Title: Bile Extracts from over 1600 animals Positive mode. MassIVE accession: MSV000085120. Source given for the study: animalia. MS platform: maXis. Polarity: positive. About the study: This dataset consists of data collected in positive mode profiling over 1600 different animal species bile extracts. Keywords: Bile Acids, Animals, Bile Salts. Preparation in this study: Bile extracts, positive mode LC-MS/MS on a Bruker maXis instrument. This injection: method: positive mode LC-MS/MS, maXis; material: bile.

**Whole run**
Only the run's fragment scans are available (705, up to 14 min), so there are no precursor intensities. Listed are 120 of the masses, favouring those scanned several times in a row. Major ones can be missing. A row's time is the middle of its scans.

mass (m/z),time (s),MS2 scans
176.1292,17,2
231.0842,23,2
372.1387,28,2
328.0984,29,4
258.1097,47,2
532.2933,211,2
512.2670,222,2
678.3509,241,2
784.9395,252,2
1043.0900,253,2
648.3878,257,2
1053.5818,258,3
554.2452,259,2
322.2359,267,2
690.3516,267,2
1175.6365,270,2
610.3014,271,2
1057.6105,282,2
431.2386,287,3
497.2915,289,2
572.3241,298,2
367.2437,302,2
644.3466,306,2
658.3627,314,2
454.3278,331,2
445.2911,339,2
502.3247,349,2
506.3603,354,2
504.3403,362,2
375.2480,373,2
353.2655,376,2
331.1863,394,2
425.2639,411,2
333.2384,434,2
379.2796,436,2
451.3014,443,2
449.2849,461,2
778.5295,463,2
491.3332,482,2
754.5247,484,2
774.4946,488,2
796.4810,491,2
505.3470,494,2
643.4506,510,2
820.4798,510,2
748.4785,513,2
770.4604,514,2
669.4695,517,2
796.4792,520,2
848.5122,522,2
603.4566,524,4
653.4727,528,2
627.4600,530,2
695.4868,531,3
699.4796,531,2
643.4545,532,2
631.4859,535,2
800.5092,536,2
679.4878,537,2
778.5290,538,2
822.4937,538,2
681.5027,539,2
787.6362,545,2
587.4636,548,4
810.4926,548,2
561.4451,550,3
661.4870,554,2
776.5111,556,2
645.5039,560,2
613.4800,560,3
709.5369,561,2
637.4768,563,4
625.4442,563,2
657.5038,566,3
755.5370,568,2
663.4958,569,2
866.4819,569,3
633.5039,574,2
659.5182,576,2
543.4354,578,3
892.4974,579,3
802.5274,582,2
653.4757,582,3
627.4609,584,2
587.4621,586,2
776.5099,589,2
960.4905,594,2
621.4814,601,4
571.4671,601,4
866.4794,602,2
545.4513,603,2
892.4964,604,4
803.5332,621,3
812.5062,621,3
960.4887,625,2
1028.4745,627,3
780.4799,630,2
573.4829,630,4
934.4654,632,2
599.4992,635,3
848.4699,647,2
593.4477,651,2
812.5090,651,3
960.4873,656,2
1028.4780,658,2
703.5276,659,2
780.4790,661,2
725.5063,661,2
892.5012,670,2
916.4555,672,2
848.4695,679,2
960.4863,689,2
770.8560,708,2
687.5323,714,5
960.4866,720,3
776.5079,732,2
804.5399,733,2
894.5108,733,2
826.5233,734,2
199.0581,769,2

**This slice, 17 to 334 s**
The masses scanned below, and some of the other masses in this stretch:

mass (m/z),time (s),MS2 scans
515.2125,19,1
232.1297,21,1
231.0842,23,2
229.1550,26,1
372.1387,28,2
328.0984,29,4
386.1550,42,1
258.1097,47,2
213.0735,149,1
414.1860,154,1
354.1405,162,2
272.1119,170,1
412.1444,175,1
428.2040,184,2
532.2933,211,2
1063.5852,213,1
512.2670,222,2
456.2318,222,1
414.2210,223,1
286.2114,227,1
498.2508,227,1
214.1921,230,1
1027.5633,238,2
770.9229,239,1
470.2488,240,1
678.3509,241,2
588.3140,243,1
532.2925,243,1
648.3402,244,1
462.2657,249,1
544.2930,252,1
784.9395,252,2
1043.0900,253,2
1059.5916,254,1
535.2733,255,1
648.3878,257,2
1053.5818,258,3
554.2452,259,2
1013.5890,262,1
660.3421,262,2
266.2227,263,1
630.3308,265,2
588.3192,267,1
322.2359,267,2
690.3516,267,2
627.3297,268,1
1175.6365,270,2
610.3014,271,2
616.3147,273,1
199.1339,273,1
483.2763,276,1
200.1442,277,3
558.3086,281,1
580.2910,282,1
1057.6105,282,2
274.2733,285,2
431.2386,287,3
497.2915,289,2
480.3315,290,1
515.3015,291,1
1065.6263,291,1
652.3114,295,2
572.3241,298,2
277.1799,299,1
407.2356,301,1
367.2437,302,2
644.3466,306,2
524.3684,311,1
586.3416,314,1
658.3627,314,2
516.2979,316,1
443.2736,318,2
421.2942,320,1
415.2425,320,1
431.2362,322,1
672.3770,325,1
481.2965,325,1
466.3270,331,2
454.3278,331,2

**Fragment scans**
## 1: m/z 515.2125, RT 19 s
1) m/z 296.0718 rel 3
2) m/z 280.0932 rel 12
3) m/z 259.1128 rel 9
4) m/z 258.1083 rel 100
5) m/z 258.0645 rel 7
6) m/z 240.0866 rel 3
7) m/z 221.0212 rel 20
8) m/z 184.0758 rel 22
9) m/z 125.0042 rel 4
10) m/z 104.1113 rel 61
Composition C16H41N2O12P2+; not identified further. Confidence 0.95. Likely class: Glycerophospholipids.
Peak formulas, by exact mass:
- 280.0932: C10H19NO6P+
- 258.1083: C8H21NO6P+
- 258.0645: C7H18NO5P2+
- 184.0758: C12H10NO+

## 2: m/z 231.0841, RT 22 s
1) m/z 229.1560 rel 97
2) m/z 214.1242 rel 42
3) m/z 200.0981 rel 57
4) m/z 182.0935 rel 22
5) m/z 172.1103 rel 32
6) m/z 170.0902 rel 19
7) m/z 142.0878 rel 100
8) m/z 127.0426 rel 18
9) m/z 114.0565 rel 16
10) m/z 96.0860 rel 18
No confident formula. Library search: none.

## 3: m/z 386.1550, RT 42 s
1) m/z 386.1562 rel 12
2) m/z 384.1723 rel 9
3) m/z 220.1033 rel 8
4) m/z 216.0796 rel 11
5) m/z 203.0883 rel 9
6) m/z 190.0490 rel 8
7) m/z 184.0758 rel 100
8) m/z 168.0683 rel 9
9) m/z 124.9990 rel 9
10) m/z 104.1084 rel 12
Tentatively the lipid LPC 6:1;O2 (C14H28NO9P, [M+H]+). This scan alone may not settle the call. Confidence 0.55.
Peak formulas, by exact mass:
- 386.1562: precursor
- 184.0758: C12H10NO+
- 124.9990: C2H6O4P+
- 104.1084: C5H14NO+

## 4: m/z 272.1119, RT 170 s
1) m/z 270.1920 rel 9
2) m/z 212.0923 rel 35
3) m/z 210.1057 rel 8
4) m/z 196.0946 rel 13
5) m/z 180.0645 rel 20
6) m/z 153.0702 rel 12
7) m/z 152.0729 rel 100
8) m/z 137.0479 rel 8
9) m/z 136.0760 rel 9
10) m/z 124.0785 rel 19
Tentative composition C12H18NO6+. Much of the strong signal is not assigned to this ion.

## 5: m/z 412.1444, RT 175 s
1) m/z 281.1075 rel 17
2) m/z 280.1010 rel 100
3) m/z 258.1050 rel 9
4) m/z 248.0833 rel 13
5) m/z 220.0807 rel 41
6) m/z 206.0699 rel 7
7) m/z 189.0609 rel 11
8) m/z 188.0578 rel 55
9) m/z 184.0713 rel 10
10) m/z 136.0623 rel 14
Losses from the precursor: C5H8O4 to 280.1010. No confident formula. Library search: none.

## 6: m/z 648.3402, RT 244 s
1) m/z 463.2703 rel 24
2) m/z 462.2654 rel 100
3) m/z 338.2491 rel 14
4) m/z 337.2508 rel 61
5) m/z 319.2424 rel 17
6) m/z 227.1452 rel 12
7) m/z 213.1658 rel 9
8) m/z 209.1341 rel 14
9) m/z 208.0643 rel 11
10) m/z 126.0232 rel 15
C31H54NO11S+; most likely C31H53NO11S as [M+H]+. No structure assigned. Confidence 0.84. Likely class: Steroids and steroid derivatives.
Candidates for C31H53NO11S [M+H]+, with the chance of each:
- CC(CCC(=O)NCCS(=O)(=O)O)C1CCC2C3C(O)CC4CC(OC5OCC(O)C(O)C5O)CCC4(C)C3CC(O)C12C (in silico) 14%
- CC(CCC(=O)NCCS(=O)(=O)O)C1CCC2C3C(O)CC4CC(O)CCC4(C)C3CC(OC3OCC(O)C(O)C3O)C12C (in silico) 5%
- other 81%
Peak formulas, by exact mass:
- 462.2654: C22H40NO9+
- 337.2508: C24H33O+
- 227.1452: C13H23OS+
- 213.1658: C13H25S+
- 208.0643: C7H14NO4S+
- 126.0232: C2H8NO3S+

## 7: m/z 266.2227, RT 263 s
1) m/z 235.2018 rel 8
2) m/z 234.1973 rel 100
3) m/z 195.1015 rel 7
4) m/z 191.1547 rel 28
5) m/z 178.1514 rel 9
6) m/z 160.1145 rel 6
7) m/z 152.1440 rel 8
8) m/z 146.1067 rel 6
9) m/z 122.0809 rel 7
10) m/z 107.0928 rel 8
Losses from the precursor: CH4O to 234.1973. By mass alone: 152.1440 C10H18N+. Tentative formulas, best first: C15H28N3O+, score 0.13. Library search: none.

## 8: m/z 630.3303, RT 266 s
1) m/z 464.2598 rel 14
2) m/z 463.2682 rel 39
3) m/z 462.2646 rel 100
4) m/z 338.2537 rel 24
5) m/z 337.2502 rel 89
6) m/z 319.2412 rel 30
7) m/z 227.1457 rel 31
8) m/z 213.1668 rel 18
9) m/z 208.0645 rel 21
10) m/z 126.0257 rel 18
Tentative composition C31H52NO10S+. Confidence 0.75.
Peak formulas, by exact mass:
- 337.2502: C24H33O+
- 319.2412: C24H31+
- 227.1457: C13H23OS+
- 213.1668: C13H25S+
- 208.0645: C7H14NO4S+

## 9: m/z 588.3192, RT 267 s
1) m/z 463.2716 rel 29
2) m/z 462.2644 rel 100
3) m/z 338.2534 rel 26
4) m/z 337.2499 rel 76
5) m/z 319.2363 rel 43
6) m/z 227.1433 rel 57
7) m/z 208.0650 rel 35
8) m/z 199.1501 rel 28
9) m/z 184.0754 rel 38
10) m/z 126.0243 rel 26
Tentative formulas, best first: C29H52NO7P2+, score 0.11. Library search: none.

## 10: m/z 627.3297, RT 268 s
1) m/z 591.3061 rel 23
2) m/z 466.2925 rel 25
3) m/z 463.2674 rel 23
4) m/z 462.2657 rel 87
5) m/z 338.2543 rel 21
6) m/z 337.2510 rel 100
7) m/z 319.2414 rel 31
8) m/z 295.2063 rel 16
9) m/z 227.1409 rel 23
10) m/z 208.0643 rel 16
Tentative composition C31H51N2O9S+. Confidence 0.72.
Peak formulas, by exact mass:
- 591.3061: C31H47N2O7S+ loss of 2 H2O
- 466.2925: C29H40NO4+
- 227.1409: C16H19O+
- 208.0643: C7H14NO4S+

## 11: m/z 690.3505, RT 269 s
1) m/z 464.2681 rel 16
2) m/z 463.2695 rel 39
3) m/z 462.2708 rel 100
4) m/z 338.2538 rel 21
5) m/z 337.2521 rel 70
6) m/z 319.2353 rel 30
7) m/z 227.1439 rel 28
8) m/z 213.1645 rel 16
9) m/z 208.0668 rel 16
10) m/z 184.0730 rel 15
[M+H]+ of C33H55NO12S, probably CC(CCC(=O)NCCS(=O)(=O)O)C1CCC2C3C(O)CC4CC(OC5CC(C(=O)O)C(O)C(O)C5O)CCC4(C)C3CC(O)C12C. Confidence 0.70. Likely class: Steroids and steroid derivatives.
Candidates for C33H55NO12S [M+H]+, with the chance of each:
- CC(CCC(=O)NCCS(=O)(=O)O)C1CCC2C3C(O)CC4CC(OC5CC(C(=O)O)C(O)C(O)C5O)CCC4(C)C3CC(O)C12C 70%
- other 30%
Peak formulas, by exact mass:
- 213.1645: C16H21+

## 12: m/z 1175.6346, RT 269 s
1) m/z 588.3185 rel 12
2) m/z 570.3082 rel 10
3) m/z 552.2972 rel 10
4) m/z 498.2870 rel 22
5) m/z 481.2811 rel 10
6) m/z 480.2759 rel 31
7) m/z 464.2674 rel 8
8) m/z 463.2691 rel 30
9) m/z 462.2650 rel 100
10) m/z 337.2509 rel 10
Tentative composition C58H99N2O18S2+. Confidence 0.83. Likely class: Steroids and steroid derivatives. Another ion of the same compound would help confirm this.

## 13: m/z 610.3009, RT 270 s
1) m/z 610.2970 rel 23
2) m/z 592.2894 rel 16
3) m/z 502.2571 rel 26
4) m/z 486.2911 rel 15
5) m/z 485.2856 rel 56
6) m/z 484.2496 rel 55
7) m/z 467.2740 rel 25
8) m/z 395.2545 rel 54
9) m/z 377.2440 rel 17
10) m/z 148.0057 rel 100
Tentative composition C29H49NNaO9S+. Confidence 0.53. Likely class: Steroids and steroid derivatives.
Peak formulas, by exact mass:
- 610.2970: precursor
- 592.2894: C29H47NNaO8S+ loss of H2O
- 148.0057: C4H6NO3S+

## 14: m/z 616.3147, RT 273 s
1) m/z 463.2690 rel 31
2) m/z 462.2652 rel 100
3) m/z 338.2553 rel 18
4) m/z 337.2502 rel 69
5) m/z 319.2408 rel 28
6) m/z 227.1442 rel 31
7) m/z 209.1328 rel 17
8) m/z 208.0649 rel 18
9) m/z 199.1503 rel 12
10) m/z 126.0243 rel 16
C30H50NO10S+; most likely C30H49NO10S as [M+H]+. No structure assigned. Confidence 0.85. Likely class: Steroids and steroid derivatives.
Candidates for C30H49NO10S [M+H]+, with the chance of each:
- CC(CCC(=O)NCCS(=O)(=O)O)C1CCC2C3C(O)CC4CC(OC(=O)CCC(=O)O)CCC4(C)C3CC(O)C12C (in silico) 16%
- other 84%
Peak formulas, by exact mass:
- 337.2502: C24H33O+
- 319.2408: C24H31+
- 209.1328: C16H17+
- 208.0649: C7H14NO4S+
- 199.1503: C12H23S+

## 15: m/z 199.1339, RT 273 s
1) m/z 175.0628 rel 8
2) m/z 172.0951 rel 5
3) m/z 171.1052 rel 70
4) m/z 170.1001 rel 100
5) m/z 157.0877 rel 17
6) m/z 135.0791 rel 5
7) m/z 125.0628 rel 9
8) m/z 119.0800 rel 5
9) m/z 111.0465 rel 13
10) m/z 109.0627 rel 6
Composition C11H19O3+; not identified further. This scan alone may not settle the call. Much of the strong signal is not assigned to this ion.

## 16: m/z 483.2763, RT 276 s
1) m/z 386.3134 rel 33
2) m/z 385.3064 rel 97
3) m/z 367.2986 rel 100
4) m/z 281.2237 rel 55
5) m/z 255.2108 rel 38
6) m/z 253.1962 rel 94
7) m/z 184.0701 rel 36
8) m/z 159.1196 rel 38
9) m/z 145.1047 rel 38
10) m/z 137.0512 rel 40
No confident formula. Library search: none.

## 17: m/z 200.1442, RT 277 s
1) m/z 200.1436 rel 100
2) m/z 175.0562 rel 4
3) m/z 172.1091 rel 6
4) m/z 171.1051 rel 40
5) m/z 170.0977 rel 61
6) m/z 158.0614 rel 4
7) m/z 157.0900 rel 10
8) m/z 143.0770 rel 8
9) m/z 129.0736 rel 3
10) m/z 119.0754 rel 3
Tentative composition C14H18N+. The call may need more than this one scan. Confidence 0.59.
Peak formulas, by exact mass:
- 200.1436: precursor
- 170.0977: C12H12N+ loss of C2H6

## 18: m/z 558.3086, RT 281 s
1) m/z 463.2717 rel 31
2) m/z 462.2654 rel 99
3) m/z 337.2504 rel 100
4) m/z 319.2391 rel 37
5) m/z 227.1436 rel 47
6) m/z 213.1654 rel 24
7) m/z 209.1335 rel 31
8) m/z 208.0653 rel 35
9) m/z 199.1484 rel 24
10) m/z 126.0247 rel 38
C28H48NO8S+; most likely C28H47NO8S as [M+H]+. No structure assigned. Confidence 0.94. Likely class: Steroids and steroid derivatives.
Peak formulas, by exact mass:
- 462.2654: C26H40NO4S+
- 227.1436: C16H19O+
- 208.0653: C7H14NO4S+
- 199.1484: C15H19+

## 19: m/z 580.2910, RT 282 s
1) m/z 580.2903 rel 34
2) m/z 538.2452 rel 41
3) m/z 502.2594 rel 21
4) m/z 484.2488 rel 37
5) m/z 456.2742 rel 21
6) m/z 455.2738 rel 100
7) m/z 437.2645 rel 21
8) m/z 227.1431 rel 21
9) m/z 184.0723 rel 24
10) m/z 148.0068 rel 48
Appears at about the same time as scan 18, and together they fit one molecule, C28H47NO8S, as [M+H]+ there and [M+Na]+ here. The ion is then C28H47NNaO8S+.
Candidates for C28H47NO8S [M+Na]+, with the chance of each:
- CC(=O)OC1CCC2(C)C(C1)CC(O)C1C2CC(O)C2(C)C(C(C)CCC(=O)NCCS(=O)(=O)O)CCC12 (in silico) 14%
- CC(=O)OC1CC2CC(O)CCC2(C)C2CC(O)C3(C)C(C(C)CCC(=O)NCCS(=O)(=O)O)CCC3C12 (in silico) 5%
- other 81%
Peak formulas, by exact mass:
- 580.2903: precursor
- 538.2452: C25H41NNaO8S+ loss of C3H6
- 455.2738: C26H40NaO5+
- 148.0068: C4H6NO3S+

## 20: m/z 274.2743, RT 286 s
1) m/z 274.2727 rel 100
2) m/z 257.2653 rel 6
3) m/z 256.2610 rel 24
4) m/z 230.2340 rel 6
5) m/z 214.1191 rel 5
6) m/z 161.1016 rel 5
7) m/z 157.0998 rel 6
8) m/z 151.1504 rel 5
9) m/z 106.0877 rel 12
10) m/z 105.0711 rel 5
Tentative composition C16H36NO2+.

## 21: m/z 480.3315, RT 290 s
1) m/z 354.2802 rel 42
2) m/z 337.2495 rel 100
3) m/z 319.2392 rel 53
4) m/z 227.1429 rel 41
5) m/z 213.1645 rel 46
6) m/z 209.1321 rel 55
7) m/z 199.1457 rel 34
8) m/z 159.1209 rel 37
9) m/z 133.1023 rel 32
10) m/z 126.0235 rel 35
Likely Ala-CA, CC(NC(=O)CCC(C)C1CCC2C3C(O)CC4CC(O)CCC4(C)C3CC(O)C12C)C(=O)O or a close isomer (C27H45NO6, [M+H]+). Confidence 0.84. Likely class: Steroids and steroid derivatives.
Candidates for C27H45NO6 [M+H]+, with the chance of each:
- Ala-CA, CC(NC(=O)CCC(C)C1CCC2C3C(O)CC4CC(O)CCC4(C)C3CC(O)C12C)C(=O)O 26%
- CC(CCC(=O)NCCC(=O)O)C1CCC2C3C(O)CC4CC(O)CCC4(C)C3CC(O)C12C 6%
- Cholylsarcosine, CC(CCC(=O)N(C)CC(=O)O)C1CCC2C3C(O)CC4CC(O)CCC4(C)C3CC(O)C12C 4%
- other 64%
Peak formulas, by exact mass:
- 354.2802: C24H36NO+
- 337.2495: C24H33O+
- 319.2392: C24H31+
- 227.1429: C16H19O+
- 213.1645: C16H21+
- 209.1321: C16H17+
- 133.1023: C10H13+

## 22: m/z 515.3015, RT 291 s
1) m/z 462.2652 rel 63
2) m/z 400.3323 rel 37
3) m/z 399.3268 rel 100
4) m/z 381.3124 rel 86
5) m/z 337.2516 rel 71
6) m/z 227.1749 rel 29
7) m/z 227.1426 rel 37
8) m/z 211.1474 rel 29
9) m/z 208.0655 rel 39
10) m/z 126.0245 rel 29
Likely 5b-Cyprinol sulfate, CC(CCCC(CO)COS(=O)(=O)O)C1CCC2C3C(O)CC4CC(O)CCC4(C)C3CC(O)C12C or a close isomer (C27H48O8S, [M+H-H2O]+). Confidence 0.73. Likely class: Steroids and steroid derivatives.
Peak formulas, by exact mass:
- 399.3268: C24H47O2S+
- 337.2516: C24H33O+
- 227.1426: C16H19O+
- 211.1474: C16H19+

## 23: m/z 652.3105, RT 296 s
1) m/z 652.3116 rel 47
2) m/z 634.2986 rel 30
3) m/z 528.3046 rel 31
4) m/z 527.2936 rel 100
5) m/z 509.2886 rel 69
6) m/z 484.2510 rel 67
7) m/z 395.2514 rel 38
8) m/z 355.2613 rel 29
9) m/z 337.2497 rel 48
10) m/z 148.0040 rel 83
Losses from the precursor: H2O to 634.2986. No confident formula. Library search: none.

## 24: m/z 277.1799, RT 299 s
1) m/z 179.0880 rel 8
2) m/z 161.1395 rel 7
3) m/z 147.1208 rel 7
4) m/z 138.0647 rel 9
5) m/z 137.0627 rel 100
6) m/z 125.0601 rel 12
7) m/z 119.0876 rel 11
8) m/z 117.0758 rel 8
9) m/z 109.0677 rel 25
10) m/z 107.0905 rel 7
Tentative composition C17H25O3+. This scan alone may not settle the call. Much of the strong signal is not assigned to this ion.

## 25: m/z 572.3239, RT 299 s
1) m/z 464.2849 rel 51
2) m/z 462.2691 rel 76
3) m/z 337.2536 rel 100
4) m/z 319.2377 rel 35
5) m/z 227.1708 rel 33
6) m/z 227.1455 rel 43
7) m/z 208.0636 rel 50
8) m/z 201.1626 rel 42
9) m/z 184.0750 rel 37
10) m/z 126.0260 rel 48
Tentative formulas, best first: C29H50NO8S+, score 0.19. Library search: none.

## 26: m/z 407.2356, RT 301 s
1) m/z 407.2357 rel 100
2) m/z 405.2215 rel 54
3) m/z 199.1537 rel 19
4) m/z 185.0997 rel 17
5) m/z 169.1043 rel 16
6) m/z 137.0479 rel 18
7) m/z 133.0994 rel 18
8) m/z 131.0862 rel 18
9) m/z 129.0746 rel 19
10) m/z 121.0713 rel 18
By mass alone: 131.0862 C10H11+. No confident formula. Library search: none.

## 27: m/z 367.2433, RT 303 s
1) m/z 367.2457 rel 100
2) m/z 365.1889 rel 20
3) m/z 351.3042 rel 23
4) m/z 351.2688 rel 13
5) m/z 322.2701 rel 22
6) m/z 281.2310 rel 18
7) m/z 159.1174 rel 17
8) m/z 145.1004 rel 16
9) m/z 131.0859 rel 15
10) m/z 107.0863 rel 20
Tentative composition C19H36NaO5+. Another ion of the same compound would help confirm this.

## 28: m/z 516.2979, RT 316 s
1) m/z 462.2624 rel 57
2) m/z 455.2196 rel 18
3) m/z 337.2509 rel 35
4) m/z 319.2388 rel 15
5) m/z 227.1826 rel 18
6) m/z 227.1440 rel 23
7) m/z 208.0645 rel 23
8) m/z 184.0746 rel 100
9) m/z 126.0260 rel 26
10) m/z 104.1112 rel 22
No confident formula. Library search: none. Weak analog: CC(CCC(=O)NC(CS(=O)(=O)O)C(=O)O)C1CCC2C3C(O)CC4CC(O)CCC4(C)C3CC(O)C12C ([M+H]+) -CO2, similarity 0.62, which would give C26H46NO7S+.

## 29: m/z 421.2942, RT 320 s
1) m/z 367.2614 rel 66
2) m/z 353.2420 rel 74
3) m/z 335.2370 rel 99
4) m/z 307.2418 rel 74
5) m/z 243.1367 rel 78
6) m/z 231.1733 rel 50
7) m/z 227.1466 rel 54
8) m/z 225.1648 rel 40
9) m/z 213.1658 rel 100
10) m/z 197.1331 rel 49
Tentative composition C25H41O5+. Another ion of the same compound would help confirm this. Much of the strong signal is not assigned to this ion.

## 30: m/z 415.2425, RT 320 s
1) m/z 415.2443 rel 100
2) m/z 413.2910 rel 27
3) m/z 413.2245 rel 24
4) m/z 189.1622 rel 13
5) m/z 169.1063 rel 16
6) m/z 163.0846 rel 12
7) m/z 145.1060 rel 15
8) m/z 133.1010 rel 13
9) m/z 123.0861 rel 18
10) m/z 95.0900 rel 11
Tentative composition C18H40O8P+. Another ion of the same compound would help confirm this.

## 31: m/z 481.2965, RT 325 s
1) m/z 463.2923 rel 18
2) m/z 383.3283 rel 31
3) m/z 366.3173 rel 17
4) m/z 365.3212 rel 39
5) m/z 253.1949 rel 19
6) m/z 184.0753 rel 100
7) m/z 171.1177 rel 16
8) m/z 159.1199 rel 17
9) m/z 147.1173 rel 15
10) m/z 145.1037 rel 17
By mass alone: 147.1173 C11H15+. No confident formula. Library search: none.

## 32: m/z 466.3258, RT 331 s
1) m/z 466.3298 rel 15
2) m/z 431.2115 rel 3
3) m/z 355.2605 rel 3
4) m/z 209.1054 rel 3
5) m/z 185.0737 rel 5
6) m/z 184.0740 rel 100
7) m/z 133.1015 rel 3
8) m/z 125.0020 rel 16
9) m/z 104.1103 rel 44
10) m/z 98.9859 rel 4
Tentatively the lipid LPC O-15:1 (C23H48NO6P, [M+H]+). Confidence 0.80.

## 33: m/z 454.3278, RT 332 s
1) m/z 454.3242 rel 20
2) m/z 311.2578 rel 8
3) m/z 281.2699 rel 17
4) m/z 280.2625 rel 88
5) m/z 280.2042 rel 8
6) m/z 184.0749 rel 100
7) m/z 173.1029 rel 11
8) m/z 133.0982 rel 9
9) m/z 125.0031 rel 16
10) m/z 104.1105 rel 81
Tentative composition C22H49NO6P+.

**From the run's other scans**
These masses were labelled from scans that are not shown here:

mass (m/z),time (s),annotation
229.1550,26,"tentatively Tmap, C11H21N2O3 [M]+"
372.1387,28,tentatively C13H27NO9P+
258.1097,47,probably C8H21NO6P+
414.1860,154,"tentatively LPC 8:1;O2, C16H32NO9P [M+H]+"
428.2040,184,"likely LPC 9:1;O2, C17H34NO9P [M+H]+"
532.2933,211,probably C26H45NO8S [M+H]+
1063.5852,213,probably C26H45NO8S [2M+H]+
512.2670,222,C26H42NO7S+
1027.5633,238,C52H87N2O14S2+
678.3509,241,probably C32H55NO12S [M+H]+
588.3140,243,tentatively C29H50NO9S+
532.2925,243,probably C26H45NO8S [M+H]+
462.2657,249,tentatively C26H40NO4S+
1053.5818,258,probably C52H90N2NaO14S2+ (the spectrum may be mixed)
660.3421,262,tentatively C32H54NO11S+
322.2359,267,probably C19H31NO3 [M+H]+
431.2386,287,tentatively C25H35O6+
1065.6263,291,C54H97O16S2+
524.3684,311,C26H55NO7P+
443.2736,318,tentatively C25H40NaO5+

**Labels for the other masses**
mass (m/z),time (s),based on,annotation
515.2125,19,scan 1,C16H41N2O12P2+
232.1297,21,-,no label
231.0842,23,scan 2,no label
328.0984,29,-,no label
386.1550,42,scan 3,"tentatively LPC 6:1;O2, C14H28NO9P [M+H]+"
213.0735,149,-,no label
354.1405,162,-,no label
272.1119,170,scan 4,tentatively C12H18NO6+ (the spectrum may be mixed)
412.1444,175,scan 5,no label
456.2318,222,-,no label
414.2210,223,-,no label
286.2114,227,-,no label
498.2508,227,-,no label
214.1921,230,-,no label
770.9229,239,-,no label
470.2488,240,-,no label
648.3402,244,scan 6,probably C31H53NO11S [M+H]+
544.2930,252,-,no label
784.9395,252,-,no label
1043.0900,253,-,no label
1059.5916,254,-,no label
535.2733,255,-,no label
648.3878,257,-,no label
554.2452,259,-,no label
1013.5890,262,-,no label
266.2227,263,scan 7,no label
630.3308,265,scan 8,tentatively C31H52NO10S+
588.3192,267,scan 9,no label
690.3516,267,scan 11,"likely CC(CCC(=O)NCCS(=O)(=O)O)C1CCC2C3C(O)CC4CC(OC5CC(C(=O)O)C(O)C(O)C5O)CCC4(C)C3CC(O)C12C, C33H55NO12S [M+H]+"
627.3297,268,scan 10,tentatively C31H51N2O9S+
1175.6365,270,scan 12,tentatively C58H99N2O18S2+
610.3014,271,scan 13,tentatively C29H49NNaO9S+
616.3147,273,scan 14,probably C30H49NO10S [M+H]+
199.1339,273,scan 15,probably C11H19O3+ (the spectrum may be mixed)
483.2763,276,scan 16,no label
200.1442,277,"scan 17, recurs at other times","tentatively C14H18N+ (perhaps background, or a peak's tail)"
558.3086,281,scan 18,probably C28H47NO8S [M+H]+
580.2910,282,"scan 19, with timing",probably [M+Na]+ of the molecule that gives 558.3086 (C28H47NO8S)
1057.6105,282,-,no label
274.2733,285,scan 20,tentatively C16H36NO2+
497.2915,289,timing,probably [M+H-2H2O]+ of the molecule that gives 515.3015 (likely 5b-Cyprinol sulfate or an isomer)
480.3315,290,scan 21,"likely Ala-CA or an isomer, C27H45NO6 [M+H]+"
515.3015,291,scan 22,"likely 5b-Cyprinol sulfate or an isomer, C27H48O8S [M+H-H2O]+"
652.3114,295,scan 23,no label
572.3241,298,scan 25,no label
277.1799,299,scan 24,tentatively C17H25O3+ (the spectrum may be mixed)
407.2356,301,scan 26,no label
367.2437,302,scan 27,tentatively C19H36NaO5+
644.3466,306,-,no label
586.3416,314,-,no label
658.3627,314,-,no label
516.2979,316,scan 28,no label
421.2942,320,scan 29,tentatively C25H41O5+ (the spectrum may be mixed)
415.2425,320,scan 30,tentatively C18H40O8P+
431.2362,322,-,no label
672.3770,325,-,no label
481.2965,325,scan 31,no label
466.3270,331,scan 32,"tentatively LPC O-15:1, C23H48NO6P [M+H]+"
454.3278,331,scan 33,tentatively C22H49NO6P+

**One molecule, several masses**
- At 281 s, 2 masses probably come from one molecule, C28H47NO8S: 558.3086 [M+H]+ and 580.2910 [M+Na]+.
- At 291 s, 2 masses probably come from one molecule, likely 5b-Cyprinol sulfate or an isomer (C27H48O8S): 515.3015 [M+H-H2O]+ and 497.2915 [M+H-2H2O]+.